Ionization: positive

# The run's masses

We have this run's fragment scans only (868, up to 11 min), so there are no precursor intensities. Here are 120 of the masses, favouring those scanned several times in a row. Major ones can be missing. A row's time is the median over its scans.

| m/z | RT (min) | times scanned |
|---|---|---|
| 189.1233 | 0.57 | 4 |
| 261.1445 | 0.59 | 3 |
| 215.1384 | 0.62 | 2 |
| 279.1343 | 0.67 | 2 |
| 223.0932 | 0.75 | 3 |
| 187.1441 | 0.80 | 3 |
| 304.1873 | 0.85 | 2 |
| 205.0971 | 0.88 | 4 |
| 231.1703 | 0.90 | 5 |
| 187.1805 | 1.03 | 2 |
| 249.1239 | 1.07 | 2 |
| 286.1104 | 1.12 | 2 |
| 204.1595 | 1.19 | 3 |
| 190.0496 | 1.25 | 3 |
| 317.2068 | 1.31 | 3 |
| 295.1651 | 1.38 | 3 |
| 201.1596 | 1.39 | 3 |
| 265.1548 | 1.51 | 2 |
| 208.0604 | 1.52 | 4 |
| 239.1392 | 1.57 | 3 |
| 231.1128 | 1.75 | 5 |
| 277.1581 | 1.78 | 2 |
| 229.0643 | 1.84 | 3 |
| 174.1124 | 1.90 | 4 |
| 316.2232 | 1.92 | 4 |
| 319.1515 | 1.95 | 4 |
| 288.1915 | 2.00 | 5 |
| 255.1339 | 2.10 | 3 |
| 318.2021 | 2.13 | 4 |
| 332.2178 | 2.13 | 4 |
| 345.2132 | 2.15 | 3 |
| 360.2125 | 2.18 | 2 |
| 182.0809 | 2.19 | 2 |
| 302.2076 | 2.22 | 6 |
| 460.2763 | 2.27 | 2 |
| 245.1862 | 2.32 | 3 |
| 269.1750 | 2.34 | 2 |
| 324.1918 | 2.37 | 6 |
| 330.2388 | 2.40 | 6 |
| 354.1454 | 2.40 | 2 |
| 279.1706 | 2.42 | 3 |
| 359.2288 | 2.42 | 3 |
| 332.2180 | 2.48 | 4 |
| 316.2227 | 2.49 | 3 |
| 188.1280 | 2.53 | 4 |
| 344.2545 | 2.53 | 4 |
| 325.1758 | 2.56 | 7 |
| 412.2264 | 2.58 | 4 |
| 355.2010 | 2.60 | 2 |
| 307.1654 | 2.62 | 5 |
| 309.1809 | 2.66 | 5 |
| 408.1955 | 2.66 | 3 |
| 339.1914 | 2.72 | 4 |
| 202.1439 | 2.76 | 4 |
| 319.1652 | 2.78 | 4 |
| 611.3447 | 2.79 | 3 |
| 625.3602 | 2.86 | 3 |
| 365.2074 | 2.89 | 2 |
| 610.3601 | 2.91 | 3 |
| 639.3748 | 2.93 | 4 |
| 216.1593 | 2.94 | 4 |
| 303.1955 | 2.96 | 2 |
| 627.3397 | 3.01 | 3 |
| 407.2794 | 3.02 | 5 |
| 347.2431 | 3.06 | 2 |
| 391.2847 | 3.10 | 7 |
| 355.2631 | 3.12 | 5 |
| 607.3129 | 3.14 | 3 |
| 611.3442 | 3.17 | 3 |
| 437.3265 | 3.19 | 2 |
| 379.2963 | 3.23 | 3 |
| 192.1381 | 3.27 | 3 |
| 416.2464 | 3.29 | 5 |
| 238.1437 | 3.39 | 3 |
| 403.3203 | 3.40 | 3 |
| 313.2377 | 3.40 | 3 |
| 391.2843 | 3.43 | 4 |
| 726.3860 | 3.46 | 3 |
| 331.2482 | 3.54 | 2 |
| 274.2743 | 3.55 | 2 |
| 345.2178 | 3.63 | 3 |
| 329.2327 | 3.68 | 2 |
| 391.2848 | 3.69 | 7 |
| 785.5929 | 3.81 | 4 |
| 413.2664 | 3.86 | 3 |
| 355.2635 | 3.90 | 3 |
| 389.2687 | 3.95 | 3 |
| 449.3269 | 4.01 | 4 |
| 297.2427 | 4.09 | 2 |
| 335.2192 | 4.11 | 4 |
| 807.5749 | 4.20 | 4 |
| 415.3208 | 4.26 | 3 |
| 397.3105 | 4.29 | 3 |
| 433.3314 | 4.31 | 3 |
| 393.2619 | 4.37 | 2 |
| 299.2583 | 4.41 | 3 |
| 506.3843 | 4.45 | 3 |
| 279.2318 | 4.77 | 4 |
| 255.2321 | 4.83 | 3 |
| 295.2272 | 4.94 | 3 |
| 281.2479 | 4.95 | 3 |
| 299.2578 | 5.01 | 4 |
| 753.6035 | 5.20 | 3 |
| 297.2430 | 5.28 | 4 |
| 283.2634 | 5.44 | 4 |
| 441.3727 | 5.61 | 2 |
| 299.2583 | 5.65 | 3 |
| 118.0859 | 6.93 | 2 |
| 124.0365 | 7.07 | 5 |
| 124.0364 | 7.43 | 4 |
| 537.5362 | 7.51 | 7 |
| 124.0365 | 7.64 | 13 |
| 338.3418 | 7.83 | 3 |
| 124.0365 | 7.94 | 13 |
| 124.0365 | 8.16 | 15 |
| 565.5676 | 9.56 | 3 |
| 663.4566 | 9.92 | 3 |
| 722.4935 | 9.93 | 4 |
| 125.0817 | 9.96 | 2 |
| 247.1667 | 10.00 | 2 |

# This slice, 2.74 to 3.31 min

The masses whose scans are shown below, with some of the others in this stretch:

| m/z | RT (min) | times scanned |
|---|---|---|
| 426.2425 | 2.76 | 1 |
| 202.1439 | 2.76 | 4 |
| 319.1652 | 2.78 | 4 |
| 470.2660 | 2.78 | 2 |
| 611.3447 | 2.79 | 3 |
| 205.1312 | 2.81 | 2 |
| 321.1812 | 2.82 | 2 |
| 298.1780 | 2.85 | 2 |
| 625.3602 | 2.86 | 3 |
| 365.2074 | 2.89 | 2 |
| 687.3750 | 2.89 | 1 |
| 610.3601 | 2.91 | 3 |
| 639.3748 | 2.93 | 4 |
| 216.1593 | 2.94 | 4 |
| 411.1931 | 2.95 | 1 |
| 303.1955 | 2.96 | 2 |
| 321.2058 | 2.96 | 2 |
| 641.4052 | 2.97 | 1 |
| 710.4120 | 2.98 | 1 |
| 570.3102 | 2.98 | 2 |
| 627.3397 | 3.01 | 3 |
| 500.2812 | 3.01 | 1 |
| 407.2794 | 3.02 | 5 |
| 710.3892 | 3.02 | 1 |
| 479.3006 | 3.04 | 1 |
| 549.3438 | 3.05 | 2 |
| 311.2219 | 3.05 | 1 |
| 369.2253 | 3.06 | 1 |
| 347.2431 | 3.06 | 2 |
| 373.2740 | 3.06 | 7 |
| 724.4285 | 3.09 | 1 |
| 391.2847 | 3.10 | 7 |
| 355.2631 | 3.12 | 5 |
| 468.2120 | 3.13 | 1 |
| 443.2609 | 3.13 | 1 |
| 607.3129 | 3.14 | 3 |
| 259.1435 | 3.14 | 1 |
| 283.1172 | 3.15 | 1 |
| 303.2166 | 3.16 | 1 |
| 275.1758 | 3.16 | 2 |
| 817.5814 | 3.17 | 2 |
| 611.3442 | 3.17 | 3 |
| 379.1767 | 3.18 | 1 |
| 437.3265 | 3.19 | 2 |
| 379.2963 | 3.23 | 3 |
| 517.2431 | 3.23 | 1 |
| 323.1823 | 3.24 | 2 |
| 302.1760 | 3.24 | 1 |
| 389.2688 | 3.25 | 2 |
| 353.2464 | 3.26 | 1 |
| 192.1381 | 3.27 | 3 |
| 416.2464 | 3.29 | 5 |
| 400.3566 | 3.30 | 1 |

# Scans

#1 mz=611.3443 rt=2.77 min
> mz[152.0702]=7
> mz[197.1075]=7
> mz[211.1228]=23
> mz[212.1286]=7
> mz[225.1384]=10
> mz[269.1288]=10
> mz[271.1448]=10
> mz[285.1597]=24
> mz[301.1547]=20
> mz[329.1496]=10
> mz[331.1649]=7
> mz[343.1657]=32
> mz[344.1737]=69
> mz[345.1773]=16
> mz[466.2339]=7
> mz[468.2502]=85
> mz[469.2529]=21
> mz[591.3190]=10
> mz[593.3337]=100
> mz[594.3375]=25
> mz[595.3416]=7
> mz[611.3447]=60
Likely formula C33H46N4O7 ([M+H]+, ion C33H47N4O7+). Class: Tetrapyrroles and derivatives.
Peaks:
  152.0702 C8H10NO2+
  197.1075 C13H13N2+
  211.1228 C14H15N2+
  225.1384 C15H17N2+
  269.1288 C16H17N2O2+
  271.1448 C16H19N2O2+
  285.1597 C17H21N2O2+
  301.1547 C17H21N2O3+
  329.1496 C18H21N2O4+
  331.1649 C18H23N2O4+
  343.1657 C19H23N2O4+
  344.1737 C19H24N2O4+•
  466.2339 C26H32N3O5+ loss of C7H15NO2
  468.2502 C26H34N3O5+ loss of C7H13NO2
  593.3337 C33H45N4O6+ loss of H2O
  611.3447 C33H47N4O7+ precursor

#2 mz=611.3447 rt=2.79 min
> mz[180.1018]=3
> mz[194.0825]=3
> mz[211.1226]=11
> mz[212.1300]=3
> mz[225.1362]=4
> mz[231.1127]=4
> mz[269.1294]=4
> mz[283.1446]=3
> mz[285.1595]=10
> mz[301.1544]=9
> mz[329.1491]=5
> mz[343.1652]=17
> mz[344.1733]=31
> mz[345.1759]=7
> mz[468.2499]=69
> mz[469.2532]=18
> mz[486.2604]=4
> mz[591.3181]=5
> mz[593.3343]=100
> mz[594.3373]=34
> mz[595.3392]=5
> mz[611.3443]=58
Likely formula C33H46N4O7 ([M+H]+, ion C33H47N4O7+).
Peaks:
  211.1226 C14H15N2+
  285.1595 C17H21N2O2+
  301.1544 C17H21N2O3+
  329.1491 C18H21N2O4+
  343.1652 C19H23N2O4+
  344.1733 C19H24N2O4+•
  468.2499 C26H34N3O5+ loss of C7H13NO2
  593.3343 C33H45N4O6+ loss of H2O
  611.3443 C33H47N4O7+ precursor

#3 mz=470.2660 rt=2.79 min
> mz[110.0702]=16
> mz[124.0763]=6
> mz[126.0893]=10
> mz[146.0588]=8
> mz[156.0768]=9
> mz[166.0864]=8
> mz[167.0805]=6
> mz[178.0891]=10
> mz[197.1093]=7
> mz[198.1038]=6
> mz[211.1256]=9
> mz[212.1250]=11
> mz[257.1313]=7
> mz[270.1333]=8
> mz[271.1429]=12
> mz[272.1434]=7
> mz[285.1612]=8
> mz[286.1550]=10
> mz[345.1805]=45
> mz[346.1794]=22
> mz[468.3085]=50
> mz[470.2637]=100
By mass alone: 166.0864 C9H12NO2+, 156.0768 C6H10N3O2+.

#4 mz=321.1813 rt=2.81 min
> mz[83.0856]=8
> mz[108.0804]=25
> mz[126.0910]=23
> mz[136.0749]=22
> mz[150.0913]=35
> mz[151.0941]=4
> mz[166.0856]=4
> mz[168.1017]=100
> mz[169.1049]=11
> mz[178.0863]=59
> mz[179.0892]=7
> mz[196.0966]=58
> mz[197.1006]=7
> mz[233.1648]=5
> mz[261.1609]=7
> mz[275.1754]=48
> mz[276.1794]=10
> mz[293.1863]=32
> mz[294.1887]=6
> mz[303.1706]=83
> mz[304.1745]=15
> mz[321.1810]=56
Ion formula C17H25N2O4+; adduct and structure open.
Peaks:
  83.0856 C6H11+
  108.0804 C7H10N+
  126.0910 C7H12NO+ loss of C10H13NO3
  136.0749 C8H10NO+ loss of C9H15NO3
  150.0913 C9H12NO+ loss of C8H13NO3
  168.1017 C9H14NO2+ loss of C8H11NO2
  178.0863 C10H12NO2+ loss of C7H13NO2
  196.0966 C10H14NO3+ loss of C7H11NO
  233.1648 C14H21N2O+ loss of C3H4O3
  275.1754 C16H23N2O2+ loss of CH2O2
  293.1863 C16H25N2O3+ loss of CO
  303.1706 C17H23N2O3+ loss of H2O
  321.1810 C17H25N2O4+ precursor

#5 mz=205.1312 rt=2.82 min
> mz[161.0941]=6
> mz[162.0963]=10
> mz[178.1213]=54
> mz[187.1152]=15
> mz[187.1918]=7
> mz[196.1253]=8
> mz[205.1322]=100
Ion formula C10H18N2NaO+; adduct and structure open. A better scan would help confirm this.

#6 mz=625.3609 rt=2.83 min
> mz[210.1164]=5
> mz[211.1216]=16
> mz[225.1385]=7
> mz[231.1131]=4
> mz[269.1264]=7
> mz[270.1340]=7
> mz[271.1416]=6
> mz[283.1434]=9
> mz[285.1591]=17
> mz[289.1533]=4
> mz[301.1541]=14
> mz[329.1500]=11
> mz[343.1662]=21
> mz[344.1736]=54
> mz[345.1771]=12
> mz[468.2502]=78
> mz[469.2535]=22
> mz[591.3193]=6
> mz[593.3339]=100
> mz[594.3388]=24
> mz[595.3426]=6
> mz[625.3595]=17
Tentative composition C34H49N4O7+. A better scan would help confirm this.
Peaks:
  225.1385 C15H17N2+
  231.1131 C13H15N2O2+
  270.1340 C13H20NO5+
  283.1434 C17H19N2O2+
  285.1591 C17H21N2O2+
  301.1541 C17H21N2O3+
  329.1500 C18H21N2O4+
  343.1662 C19H23N2O4+
  344.1736 C19H24N2O4+•
  468.2502 C26H34N3O5+ loss of C8H15NO2
  591.3193 C33H43N4O6+
  593.3339 C33H45N4O6+ loss of CH4O
  625.3595 C34H49N4O7+ precursor

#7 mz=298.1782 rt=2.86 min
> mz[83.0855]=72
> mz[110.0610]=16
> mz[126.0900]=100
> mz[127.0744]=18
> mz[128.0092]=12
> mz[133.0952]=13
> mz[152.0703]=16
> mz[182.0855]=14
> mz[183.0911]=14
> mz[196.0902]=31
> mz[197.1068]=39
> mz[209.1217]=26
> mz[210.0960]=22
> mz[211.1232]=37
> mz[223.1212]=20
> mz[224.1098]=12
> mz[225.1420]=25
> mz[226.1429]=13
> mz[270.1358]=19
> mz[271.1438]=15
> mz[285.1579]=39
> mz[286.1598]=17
By mass alone: 152.0703 C8H10NO2+, 83.0855 C6H11+.

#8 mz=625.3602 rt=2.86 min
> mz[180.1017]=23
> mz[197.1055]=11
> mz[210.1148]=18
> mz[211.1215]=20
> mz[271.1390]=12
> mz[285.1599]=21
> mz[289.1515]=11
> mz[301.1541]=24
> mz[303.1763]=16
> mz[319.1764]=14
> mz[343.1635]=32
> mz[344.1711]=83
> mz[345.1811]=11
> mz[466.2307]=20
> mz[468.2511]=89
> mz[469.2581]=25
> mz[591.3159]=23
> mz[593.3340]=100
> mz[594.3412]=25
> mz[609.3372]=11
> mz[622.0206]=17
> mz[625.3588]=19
Likely formula C34H48N4O7 ([M+H]+, ion C34H49N4O7+). A better scan would help confirm this.
Peaks:
  180.1017 C10H14NO2+
  197.1055 C10H15NO3+•
  210.1148 C14H14N2+•
  271.1390 C11H19N4O4+
  285.1599 C17H21N2O2+
  289.1515 C11H21N4O5+
  301.1541 C17H21N2O3+
  319.1764 C16H23N4O3+
  343.1635 C16H25NO7+•
  344.1711 C16H26NO7+
  345.1811 C19H25N2O4+
  468.2511 C28H36O6+•
  469.2581 C28H37O6+ loss of C6H12N4O
  591.3159 C33H43N4O6+
  593.3340 C33H45N4O6+ loss of CH4O
  594.3412 C33H46N4O6+•
  625.3588 C34H49N4O7+ precursor

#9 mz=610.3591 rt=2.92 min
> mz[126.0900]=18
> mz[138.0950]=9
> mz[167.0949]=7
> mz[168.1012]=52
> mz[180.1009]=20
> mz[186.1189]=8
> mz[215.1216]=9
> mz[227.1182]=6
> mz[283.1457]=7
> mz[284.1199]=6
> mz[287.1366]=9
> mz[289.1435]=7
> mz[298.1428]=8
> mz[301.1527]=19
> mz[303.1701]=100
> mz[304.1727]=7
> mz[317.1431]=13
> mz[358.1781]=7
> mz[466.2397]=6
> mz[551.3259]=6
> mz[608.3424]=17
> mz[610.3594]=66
Tentative composition C33H48N5O6+. Class: Tetrapyrroles and derivatives.
Peaks:
  168.1012 C9H14NO2+
  227.1182 C14H15N2O+
  289.1435 C17H21O4+
  298.1428 C18H20NO3+
  303.1701 C17H23N2O3+
  610.3594 C33H48N5O6+ precursor

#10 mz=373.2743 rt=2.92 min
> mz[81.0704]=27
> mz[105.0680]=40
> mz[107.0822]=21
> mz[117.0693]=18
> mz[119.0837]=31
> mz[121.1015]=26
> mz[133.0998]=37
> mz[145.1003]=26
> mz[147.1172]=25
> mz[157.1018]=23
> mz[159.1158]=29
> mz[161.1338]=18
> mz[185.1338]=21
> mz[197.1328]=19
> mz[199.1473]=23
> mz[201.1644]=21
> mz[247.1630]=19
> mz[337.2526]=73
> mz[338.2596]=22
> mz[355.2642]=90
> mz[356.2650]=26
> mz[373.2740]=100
Ion formula C24H37O3+; adduct and structure open. Class: Steroids and steroid derivatives.
Peaks:
  81.0704 C6H9+
  117.0693 C9H9+
  121.1015 C9H13+
  145.1003 C11H13+
  147.1172 C11H15+
  157.1018 C12H13+
  159.1158 C12H15+
  197.1328 C15H17+ loss of C9H20O3
  199.1473 C15H19+ loss of C9H18O3
  201.1644 C15H21+ loss of C9H16O3
  337.2526 C24H33O+ loss of 2 H2O
  338.2596 C24H34O+•
  355.2642 C24H35O2+ loss of H2O
  373.2740 C24H37O3+ precursor

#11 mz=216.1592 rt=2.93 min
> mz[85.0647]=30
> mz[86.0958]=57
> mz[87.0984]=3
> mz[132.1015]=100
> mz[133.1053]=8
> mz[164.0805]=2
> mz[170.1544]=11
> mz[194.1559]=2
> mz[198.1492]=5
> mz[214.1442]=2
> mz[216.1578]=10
Likely formula C11H21NO3 ([M+H]+, ion C11H22NO3+). Class: Carboxylic acids and derivatives.
Peaks:
  85.0647 C5H9O+ loss of C6H13NO2
  86.0958 C5H12N+ loss of C6H10O3
  132.1015 C6H14NO2+ loss of C5H8O
  170.1544 C10H20NO+ loss of CH2O2
  198.1492 C11H20NO2+ loss of H2O
  216.1578 C11H22NO3+ precursor
Possible structures for C11H21NO3 [M+H]+ (probability):
  4-methyl-2-(3-methylbutanoylamino)pentanoic acid, CC(C)CC(=O)NC(CC(C)C)C(=O)O (in silico): 0.05
  4-methyl-2-(2-methylbutanoylamino)pentanoic acid, CCC(C)C(=O)NC(CC(C)C)C(=O)O: 0.05
  none of these: 0.90

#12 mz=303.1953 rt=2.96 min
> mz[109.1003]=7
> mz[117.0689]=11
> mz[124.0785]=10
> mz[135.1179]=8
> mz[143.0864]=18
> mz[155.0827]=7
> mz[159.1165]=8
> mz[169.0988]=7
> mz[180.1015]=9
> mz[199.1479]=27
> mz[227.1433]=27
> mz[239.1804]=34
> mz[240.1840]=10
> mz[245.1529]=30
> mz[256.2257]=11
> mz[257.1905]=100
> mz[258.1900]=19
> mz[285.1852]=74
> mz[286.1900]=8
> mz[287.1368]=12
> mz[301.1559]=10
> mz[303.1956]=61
Ion formula C19H27O3+; adduct and structure open.
Peaks:
  109.1003 C8H13+ loss of C11H14O3
  117.0689 C9H9+ loss of C10H18O3
  143.0864 C11H11+ loss of C8H16O3
  159.1165 C12H15+ loss of C7H12O3
  199.1479 C15H19+ loss of C4H8O3
  227.1433 C16H19O+ loss of C3H8O2
  245.1529 C16H21O2+ loss of C3H6O
  257.1905 C18H25O+ loss of CH2O2
  285.1852 C19H25O2+ loss of H2O
  303.1956 C19H27O3+ precursor

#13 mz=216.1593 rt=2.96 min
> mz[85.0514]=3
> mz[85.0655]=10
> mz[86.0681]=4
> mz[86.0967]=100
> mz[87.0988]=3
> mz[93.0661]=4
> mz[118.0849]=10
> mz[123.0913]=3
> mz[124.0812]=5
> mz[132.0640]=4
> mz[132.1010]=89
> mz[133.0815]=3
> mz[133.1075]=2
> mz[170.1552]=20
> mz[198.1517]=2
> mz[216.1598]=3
Likely formula C11H21NO3 ([M+H]+, ion C11H22NO3+). Class: Carboxylic acids and derivatives. A better scan would help confirm this.
Peaks:
  85.0655 C5H9O+ loss of C6H13NO2
  86.0967 C5H12N+ loss of C6H10O3
  132.1010 C6H14NO2+ loss of C5H8O
  216.1598 C11H22NO3+ precursor

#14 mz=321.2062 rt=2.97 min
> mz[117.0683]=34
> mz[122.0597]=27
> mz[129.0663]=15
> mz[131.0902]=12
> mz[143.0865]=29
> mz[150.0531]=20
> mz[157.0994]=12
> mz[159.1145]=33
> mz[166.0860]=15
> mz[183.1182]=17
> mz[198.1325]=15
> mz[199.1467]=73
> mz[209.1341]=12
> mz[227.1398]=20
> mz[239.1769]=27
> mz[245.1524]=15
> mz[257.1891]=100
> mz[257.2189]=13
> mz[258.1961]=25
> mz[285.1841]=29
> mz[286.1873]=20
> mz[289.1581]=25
Ion formula C19H29O4+; adduct and structure open. A better scan would help confirm this.

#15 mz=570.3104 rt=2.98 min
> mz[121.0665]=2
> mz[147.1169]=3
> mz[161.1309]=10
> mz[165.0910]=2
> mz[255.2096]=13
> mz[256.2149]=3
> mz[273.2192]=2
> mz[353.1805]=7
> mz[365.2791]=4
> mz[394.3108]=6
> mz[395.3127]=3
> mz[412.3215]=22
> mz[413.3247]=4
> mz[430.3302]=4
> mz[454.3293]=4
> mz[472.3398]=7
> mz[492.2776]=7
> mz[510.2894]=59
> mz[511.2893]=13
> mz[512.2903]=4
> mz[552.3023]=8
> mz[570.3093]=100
Likely formula C29H47NO8S ([M+H]+, ion C29H48NO8S+).
Peaks:
  147.1169 C11H15+
  394.3108 C27H40NO+
  412.3215 C27H42NO2+ loss of C2H6O6S
  430.3302 C27H44NO3+ loss of C2H4O5S
  492.2776 C27H42NO5S+ loss of C2H6O3
  510.2894 C27H44NO6S+ loss of C2H4O2
  570.3093 C29H48NO8S+ precursor

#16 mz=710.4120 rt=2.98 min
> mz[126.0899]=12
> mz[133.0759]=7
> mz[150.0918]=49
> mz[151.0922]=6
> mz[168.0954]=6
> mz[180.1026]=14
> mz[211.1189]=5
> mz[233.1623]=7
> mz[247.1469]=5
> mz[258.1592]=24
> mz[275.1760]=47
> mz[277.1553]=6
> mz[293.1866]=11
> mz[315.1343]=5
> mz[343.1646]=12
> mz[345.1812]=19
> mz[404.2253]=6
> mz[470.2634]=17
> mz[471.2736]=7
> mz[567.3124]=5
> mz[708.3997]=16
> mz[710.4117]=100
By mass alone: 150.0918 C9H12NO+, 133.0759 C8H9N2+.

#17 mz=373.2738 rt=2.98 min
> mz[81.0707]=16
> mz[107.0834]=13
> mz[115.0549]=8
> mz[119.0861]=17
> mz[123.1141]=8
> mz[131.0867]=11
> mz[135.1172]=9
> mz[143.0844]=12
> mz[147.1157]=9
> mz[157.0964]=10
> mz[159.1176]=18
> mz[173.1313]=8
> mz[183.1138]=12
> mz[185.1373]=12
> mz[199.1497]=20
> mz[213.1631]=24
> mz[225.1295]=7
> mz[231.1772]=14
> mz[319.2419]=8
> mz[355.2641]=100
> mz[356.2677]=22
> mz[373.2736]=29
Ion formula C24H37O3+; adduct and structure open. Class: Steroids and steroid derivatives.
Peaks:
  81.0707 C6H9+
  115.0549 C9H7+
  119.0861 C9H11+
  135.1172 C10H15+
  159.1176 C12H15+
  213.1631 C16H21+ loss of C8H16O3
  319.2419 C24H31+ loss of 3 H2O
  355.2641 C24H35O2+ loss of H2O
  373.2736 C24H37O3+ precursor

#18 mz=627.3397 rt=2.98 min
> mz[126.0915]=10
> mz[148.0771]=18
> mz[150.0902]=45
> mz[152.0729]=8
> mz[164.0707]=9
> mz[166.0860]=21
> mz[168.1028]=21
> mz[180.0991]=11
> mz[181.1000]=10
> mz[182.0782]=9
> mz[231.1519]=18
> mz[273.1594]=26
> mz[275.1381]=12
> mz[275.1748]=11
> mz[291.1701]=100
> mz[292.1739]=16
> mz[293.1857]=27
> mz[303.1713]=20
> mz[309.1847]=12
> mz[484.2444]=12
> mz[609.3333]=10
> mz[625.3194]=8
Likely formula C33H46N4O8 ([M+H]+, ion C33H47N4O8+). Class: Tetrapyrroles and derivatives.
Peaks:
  126.0915 C7H12NO+
  150.0902 C7H10N4+•
  164.0707 C9H10NO2+
  166.0860 C9H12NO2+
  168.1028 C9H14NO2+
  273.1594 C16H21N2O2+
  275.1381 C15H19N2O3+
  275.1748 C16H23N2O2+
  291.1701 C16H23N2O3+
  293.1857 C16H25N2O3+
  303.1713 C17H23N2O3+
  309.1847 C21H25O2+
  484.2444 C26H34N3O6+ loss of C7H13NO2

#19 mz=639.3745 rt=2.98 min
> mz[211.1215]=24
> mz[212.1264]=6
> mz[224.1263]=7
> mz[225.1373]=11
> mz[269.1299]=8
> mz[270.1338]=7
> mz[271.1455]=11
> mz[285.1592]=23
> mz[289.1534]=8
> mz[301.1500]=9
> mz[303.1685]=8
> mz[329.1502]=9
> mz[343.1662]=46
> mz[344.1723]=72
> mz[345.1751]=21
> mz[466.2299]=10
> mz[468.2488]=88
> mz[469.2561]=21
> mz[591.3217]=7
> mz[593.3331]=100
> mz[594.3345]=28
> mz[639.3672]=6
Likely formula C35H50N4O7 ([M+H]+, ion C35H51N4O7+). Class: Tetrapyrroles and derivatives. A better scan would help confirm this.
Peaks:
  270.1338 C13H20NO5+
  285.1592 C17H21N2O2+
  301.1500 C12H21N4O5+
  329.1502 C18H21N2O4+
  343.1662 C19H23N2O4+
  344.1723 C19H24N2O4+•
  468.2488 C26H34N3O5+ loss of C9H17NO2
  469.2561 C26H35N3O5+•
  593.3331 C33H45N4O6+ loss of C2H6O

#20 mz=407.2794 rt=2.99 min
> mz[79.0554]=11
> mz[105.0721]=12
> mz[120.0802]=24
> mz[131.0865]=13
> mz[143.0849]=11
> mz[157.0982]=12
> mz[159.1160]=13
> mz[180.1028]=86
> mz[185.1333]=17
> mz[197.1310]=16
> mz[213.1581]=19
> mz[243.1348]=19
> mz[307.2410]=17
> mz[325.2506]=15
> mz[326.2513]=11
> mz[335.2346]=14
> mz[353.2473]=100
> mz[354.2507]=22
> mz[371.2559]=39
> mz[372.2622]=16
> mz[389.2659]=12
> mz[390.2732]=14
Neutral losses: 3 H2O to 353.2473. By mass alone: 143.0849 C11H11+, 120.0802 C8H10N+. Possible markers: 120.0802 (phenylalanine immonium).

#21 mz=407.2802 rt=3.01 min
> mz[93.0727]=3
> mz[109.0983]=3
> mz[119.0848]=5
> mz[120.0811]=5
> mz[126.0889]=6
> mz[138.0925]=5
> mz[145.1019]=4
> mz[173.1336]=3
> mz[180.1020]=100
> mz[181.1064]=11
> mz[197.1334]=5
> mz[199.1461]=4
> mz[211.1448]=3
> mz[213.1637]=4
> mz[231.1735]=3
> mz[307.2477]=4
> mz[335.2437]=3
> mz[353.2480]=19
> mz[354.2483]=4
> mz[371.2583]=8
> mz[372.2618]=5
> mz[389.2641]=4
Tentative composition C24H39O5+. Much of the strong signal is not assigned to this ion.

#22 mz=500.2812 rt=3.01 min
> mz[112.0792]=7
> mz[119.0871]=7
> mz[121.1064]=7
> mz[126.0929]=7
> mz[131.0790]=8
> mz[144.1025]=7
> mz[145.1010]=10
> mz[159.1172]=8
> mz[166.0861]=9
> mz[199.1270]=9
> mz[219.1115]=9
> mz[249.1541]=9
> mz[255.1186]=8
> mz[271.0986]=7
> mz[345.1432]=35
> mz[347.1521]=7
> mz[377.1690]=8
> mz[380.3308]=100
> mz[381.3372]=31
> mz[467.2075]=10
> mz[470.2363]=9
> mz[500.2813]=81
By mass alone: 159.1172 C12H15+, 145.1010 C11H13+, 144.1025 C7H14NO2+.

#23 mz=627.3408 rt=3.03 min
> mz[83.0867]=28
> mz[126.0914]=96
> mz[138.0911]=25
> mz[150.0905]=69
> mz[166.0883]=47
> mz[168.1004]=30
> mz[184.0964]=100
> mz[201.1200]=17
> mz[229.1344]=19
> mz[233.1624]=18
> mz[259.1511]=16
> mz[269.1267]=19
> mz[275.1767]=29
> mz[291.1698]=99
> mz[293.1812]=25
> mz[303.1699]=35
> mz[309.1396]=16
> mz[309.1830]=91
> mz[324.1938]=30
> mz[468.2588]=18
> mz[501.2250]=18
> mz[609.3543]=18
By mass alone: 138.0911 C8H12NO+, 126.0914 C7H12NO+.

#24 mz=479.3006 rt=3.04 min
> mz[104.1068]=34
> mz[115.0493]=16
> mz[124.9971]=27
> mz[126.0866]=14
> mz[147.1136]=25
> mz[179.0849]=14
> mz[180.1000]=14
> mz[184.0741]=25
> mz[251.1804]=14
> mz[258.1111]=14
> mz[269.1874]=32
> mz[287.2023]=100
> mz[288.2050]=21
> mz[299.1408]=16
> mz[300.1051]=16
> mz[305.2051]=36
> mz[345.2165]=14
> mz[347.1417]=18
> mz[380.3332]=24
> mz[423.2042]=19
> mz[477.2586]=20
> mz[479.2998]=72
Tentative composition C27H43O7+. This spectrum alone may not be enough to confirm it. Much of the strong signal is not assigned to this ion.

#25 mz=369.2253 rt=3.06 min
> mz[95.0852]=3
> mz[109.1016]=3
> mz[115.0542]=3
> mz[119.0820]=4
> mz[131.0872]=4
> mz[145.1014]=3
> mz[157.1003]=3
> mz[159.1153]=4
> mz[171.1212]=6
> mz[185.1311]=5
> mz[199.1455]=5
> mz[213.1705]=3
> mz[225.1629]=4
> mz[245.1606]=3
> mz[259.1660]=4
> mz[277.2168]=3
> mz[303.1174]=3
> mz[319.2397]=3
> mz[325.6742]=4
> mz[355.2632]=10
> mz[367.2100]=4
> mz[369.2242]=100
Ion formula C18H34NaO6+; adduct and structure open. Another ion of the same compound would help confirm this.

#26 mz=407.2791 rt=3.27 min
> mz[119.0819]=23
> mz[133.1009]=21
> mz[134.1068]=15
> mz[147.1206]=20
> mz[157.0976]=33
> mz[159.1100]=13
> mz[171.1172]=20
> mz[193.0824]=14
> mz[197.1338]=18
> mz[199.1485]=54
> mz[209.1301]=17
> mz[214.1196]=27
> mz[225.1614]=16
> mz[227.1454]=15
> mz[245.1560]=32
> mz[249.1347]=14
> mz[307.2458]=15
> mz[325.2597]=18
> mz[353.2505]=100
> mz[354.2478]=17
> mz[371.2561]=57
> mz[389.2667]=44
Likely formula C24H38O5 ([M+H]+, ion C24H39O5+).

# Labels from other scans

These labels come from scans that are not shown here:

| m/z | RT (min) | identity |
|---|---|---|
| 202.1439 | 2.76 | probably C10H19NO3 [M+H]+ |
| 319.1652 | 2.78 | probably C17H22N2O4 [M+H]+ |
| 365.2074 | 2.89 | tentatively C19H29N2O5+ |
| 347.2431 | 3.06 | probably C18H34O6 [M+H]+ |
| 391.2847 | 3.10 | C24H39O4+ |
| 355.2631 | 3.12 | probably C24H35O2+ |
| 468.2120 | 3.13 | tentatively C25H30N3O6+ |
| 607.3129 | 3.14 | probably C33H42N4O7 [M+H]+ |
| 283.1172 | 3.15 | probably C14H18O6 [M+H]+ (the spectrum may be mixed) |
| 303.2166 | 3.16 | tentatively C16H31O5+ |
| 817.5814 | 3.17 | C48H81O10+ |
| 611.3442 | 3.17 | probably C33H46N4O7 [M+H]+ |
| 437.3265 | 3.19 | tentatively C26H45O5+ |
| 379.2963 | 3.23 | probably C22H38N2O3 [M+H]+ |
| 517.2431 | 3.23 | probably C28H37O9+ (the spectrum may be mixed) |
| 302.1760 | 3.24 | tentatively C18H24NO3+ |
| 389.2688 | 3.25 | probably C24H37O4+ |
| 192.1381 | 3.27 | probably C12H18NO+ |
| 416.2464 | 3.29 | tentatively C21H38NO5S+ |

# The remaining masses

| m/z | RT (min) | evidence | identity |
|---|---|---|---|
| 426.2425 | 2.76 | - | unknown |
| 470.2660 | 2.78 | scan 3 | unknown |
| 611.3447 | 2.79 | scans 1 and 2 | probably C33H46N4O7 [M+H]+ |
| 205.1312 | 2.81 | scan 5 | probably C10H18N2NaO+ |
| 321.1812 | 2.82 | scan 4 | C17H25N2O4+ |
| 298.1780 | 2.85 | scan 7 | unknown |
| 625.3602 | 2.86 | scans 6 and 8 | probably C34H48N4O7 [M+H]+ |
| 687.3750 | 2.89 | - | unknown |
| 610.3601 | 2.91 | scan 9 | tentatively C33H48N5O6+ |
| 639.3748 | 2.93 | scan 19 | probably C35H50N4O7 [M+H]+ |
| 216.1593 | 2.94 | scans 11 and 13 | probably C11H21NO3 [M+H]+ |
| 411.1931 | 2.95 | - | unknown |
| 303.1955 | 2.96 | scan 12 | C19H27O3+ |
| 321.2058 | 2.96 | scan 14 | probably C19H29O4+ |
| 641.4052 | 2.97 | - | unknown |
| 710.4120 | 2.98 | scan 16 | unknown |
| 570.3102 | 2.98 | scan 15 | probably C29H47NO8S [M+H]+ |
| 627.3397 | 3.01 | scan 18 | probably C33H46N4O8 [M+H]+ |
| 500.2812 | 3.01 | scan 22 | unknown |
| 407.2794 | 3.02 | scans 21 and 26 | probably C24H38O5 [M+H]+ |
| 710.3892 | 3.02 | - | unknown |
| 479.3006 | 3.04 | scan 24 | tentatively C27H43O7+ (the spectrum may be mixed) |
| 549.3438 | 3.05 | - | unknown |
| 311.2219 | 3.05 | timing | probably [M+H-2H2O]+ of the molecule that gives 347.2431 (C18H34O6) |
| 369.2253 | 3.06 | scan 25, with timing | probably [M+Na]+ of the molecule that gives 347.2431 (C18H34O6) |
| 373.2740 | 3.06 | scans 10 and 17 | C24H37O3+ |
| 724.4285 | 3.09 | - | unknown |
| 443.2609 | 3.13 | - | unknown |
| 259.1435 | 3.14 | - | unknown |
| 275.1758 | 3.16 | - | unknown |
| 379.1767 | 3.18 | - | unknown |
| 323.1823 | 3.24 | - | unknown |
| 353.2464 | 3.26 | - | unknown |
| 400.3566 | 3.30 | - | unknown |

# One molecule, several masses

- At 3.06 min, 3 masses probably come from one molecule, C18H34O6: 347.2431 [M+H]+, 369.2253 [M+Na]+ and 311.2219 [M+H-2H2O]+.